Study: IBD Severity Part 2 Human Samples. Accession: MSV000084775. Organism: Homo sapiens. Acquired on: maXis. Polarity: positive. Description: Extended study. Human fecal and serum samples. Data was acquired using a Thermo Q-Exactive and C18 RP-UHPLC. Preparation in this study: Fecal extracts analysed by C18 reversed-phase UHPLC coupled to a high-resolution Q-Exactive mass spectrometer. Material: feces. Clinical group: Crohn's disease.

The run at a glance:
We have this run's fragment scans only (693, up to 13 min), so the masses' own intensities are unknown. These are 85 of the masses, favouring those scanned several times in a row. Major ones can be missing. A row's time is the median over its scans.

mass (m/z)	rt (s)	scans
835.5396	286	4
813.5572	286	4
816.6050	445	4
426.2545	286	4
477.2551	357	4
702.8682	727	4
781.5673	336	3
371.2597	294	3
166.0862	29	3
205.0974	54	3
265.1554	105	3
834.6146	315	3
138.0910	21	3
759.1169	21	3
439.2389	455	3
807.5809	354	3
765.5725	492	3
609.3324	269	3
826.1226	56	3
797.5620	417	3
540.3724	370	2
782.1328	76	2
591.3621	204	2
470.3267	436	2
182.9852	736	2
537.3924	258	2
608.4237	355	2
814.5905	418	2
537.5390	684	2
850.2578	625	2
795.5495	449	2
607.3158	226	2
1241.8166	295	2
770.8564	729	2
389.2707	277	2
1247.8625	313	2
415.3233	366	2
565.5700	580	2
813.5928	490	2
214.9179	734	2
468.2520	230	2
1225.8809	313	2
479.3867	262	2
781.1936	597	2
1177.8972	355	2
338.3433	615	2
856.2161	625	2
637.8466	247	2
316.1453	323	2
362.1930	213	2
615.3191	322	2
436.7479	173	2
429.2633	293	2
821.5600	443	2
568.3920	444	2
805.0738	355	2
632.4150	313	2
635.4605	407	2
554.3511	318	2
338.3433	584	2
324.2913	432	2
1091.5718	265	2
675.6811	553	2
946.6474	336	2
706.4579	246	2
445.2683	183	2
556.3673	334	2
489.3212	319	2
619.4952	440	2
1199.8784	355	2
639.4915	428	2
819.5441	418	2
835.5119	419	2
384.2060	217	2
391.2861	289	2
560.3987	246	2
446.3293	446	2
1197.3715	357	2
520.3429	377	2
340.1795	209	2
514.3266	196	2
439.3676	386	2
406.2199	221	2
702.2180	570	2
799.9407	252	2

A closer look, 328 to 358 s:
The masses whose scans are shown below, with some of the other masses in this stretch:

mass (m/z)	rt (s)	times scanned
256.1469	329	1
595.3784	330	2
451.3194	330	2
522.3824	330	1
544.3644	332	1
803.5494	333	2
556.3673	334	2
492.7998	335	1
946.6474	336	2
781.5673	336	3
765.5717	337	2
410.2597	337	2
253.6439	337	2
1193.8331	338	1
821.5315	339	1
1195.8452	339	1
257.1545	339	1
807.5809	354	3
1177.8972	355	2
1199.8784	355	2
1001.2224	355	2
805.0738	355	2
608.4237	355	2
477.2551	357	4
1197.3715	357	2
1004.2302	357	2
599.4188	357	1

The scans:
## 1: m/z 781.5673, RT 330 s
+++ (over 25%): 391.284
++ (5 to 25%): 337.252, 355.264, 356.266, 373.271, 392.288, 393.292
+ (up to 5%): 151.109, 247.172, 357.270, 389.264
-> The ion is C48H77O8+. A better scan would help confirm this.

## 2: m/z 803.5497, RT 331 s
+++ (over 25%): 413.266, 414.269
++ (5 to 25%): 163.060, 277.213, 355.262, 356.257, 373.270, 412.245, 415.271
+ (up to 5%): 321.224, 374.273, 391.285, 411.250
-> The ion is C48H76NaO8+. Class: Steroids and steroid derivatives.
Peaks: 413.266 C26H37O4+; 355.262 C24H35O2+; 163.060 C6H11O5+

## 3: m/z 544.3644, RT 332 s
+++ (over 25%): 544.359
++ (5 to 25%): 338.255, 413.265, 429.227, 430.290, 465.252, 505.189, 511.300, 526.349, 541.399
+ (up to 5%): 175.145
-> Best ion formula, uncertain: C30H51NNaO6+. Class: Steroids and steroid derivatives.
Chance of each structure for C30H51NO6 [M+Na]+: Leucocholic acid, CC(C)CC(NC(=O)CCC(C)C1CCC2C3C(O)CC4CC(O)CCC4(C)C3CC(O)C12C)C(=O)O 0.22; other 0.78
Peaks: 544.359 C30H51NNaO6+ (precursor); 526.349 C30H49NNaO5+ (H2O lost); 413.265 C24H38NaO4+ (C6H13NO2 lost); 338.255 C22H35NaO+•

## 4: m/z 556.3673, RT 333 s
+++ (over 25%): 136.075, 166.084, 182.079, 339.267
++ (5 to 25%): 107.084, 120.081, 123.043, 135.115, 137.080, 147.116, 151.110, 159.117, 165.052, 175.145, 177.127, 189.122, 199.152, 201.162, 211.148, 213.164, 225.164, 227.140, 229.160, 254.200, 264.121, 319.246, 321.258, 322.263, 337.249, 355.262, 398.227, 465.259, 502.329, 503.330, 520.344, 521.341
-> Formula C33H49NO6, ion [M+H]+. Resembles Tyr-CDCA (CC(CCC(=O)NC(Cc1ccc(O)cc1)C(=O)O)C1CCC2C3C(O)CC4CC(O)CCC4(C)C3CCC12C) but not peak for peak; possibly an isomer. The spectrum does not separate it from Tyr-DCA (CC(CCC(=O)NC(Cc1ccc(O)cc1)C(=O)O)C1CCC2C3CCC4CC(O)CCC4(C)C3CC(O)C12C).
Peaks: 339.267 C24H35O+; 264.121 C14H18NO4+; 201.162 C15H21+; 182.079 C9H12NO3+; 177.127 C12H17O+; 147.116 C11H15+; 136.075 C8H10NO+; 123.043 C7H7O2+; 107.084 C8H11+

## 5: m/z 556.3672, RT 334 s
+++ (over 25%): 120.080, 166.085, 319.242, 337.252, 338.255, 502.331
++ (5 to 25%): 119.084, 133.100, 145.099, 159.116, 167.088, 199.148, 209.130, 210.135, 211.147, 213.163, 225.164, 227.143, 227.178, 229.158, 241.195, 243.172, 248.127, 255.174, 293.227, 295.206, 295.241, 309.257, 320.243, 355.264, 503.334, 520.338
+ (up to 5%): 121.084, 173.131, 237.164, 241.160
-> [M+H]+ of Phe-CA (C33H49NO6); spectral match. CC(CCC(=O)NC(Cc1ccccc1)C(=O)O)C1CCC2C3C(O)CC4CC(O)CCC4(C)C3CC(O)C12C.
Peaks: 520.338 C33H46NO4+ (2 H2O lost); 337.252 C24H33O+; 309.257 C23H33+; 295.241 C22H31+; 248.127 C14H18NO3+; 243.172 C17H23O+; 241.195 C18H25+; 229.158 C16H21O+; 227.178 C17H23+; 225.164 C17H21+; 213.163 C16H21+; 211.147 C16H19+; 209.130 C16H17+; 199.148 C15H19+; 166.085 C9H12NO2+; 159.116 C12H15+; 145.099 C11H13+; 133.100 C10H13+; 120.080 C8H10N+ phenylalanine immonium; 119.084 C9H11+

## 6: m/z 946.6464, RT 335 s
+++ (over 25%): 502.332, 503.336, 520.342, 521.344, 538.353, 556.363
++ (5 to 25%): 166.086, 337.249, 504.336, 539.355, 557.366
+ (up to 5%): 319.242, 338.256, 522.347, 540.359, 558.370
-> C57H88NO10+; most likely C57H87NO10 as [M+H]+. No structure assigned.
Chance of each structure for C57H87NO10 [M+H]+: CC(CCC(=O)OC1CCC2(C)C(C1)CC(O)C1C2CC(O)C2(C)C(C(C)CCC(=O)NC(Cc3ccccc3)C(=O)O)CCC12)C1CCC2C3C(O)CC4CC(O)CCC4(C)C3CC(O)C12C (in silico) 0.20; other 0.80
Peaks: 556.363 C33H50NO6+; 538.353 C26H52NO10+; 502.332 C26H48NO8+; 337.249 C24H33O+; 166.086 C9H12NO2+

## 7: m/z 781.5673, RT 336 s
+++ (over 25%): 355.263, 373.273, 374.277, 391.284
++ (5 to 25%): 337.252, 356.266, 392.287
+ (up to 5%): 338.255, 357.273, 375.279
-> The ion is C48H77O8+. Class: Steroids and steroid derivatives.
Peaks: 391.284 C24H39O4+; 373.273 C24H37O3+; 355.263 C24H35O2+; 337.252 C24H33O+

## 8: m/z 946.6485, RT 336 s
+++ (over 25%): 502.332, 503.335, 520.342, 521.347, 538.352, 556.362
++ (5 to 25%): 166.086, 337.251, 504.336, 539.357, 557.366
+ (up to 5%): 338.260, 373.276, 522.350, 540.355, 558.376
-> C57H88NO10+; most likely C57H87NO10 as [M+H]+. No structure assigned.
Chance of each structure for C57H87NO10 [M+H]+: CC(CCC(=O)OC1CCC2(C)C(C1)CC(O)C1C2CC(O)C2(C)C(C(C)CCC(=O)NC(Cc3ccccc3)C(=O)O)CCC12)C1CCC2C3C(O)CC4CC(O)CCC4(C)C3CC(O)C12C (in silico) 0.20; other 0.80
Peaks: 558.376 C33H52NO6+; 556.362 C33H50NO6+; 502.332 C26H48NO8+; 337.251 C24H33O+; 166.086 C9H12NO2+

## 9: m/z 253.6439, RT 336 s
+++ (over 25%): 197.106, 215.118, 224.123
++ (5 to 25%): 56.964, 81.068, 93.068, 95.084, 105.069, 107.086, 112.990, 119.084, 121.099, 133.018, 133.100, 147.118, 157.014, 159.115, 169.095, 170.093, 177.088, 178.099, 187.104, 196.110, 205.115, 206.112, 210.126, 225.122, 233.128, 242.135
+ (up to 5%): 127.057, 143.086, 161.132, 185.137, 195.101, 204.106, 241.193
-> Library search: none. No confident formula.

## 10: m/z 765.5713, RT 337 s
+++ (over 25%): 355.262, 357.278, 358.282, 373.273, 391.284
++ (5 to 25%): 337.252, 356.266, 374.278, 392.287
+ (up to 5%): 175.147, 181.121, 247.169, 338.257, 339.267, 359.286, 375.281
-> Best ion formula, uncertain: C48H77O7+.
Peaks: 391.284 C24H39O4+; 373.273 C24H37O3+; 357.278 C24H37O2+; 355.262 C24H35O2+; 339.267 C24H35O+; 337.252 C24H33O+

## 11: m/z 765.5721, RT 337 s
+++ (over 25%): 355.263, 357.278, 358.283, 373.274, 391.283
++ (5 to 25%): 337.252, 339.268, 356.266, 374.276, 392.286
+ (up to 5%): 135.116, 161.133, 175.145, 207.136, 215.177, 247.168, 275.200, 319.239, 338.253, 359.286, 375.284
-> Best ion formula, uncertain: C48H77O7+.

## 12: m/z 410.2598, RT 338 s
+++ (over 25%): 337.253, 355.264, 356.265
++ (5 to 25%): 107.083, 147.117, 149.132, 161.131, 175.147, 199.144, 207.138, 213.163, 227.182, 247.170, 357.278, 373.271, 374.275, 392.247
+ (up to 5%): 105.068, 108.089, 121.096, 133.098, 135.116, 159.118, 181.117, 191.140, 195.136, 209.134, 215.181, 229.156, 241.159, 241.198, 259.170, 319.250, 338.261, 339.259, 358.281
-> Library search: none. No confident formula. Low-mass fragments fit 161.131 C12H17+, 149.132 C11H17+.

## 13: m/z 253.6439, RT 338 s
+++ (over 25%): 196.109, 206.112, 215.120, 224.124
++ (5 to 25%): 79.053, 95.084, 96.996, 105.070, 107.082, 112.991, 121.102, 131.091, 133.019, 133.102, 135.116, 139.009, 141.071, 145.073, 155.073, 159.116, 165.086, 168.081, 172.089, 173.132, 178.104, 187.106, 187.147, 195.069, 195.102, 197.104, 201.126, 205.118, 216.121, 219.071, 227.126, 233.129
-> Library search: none. No confident formula.

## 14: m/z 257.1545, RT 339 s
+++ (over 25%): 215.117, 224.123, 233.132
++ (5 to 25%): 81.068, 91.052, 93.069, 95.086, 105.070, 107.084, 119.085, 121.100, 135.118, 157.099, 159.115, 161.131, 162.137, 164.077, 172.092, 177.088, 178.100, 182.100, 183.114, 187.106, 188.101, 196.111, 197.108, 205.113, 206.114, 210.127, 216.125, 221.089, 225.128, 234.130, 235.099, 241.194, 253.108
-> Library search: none. No confident formula. Low-mass fragments fit 121.100 C9H13+, 119.085 C9H11+, 107.084 C8H11+, 105.070 C8H9+, 95.086 C7H11+, 93.069 C7H9+, 81.068 C6H9+.

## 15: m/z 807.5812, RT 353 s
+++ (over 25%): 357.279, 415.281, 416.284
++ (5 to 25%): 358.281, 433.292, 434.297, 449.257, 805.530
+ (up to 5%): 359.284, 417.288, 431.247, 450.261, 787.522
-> The ion is C48H80NaO8+. Class: Steroids and steroid derivatives.
Peaks: 433.292 C26H41O5+; 357.279 C24H37O2+

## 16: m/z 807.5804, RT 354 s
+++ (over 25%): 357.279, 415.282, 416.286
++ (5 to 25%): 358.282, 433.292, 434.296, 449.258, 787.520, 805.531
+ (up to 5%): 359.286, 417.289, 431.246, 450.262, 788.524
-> The ion is C48H80NaO8+. A better scan would help confirm this.
Peaks: 415.282 C26H39O4+

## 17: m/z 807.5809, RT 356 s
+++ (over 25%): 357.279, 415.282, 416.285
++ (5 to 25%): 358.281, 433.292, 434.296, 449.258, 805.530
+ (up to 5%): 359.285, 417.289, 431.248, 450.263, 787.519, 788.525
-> The ion is C48H80NaO8+. A better scan would help confirm this.
Peaks: 433.292 C26H41O5+; 415.282 C26H39O4+

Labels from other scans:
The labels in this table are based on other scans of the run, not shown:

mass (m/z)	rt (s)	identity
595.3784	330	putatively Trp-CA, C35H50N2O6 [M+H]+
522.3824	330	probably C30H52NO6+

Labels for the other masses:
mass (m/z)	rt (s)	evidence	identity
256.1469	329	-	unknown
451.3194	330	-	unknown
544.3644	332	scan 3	tentatively C30H51NNaO6+
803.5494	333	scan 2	C48H76NaO8+
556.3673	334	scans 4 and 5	putatively Phe-CA, C33H49NO6 [M+H]+
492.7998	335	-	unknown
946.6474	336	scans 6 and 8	probably C57H87NO10 [M+H]+
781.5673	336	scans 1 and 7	probably C48H77O8+
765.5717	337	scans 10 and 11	tentatively C48H77O7+
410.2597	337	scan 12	unknown
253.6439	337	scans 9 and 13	unknown
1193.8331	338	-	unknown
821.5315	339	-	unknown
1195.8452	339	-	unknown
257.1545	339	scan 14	unknown
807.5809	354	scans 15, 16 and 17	C48H80NaO8+
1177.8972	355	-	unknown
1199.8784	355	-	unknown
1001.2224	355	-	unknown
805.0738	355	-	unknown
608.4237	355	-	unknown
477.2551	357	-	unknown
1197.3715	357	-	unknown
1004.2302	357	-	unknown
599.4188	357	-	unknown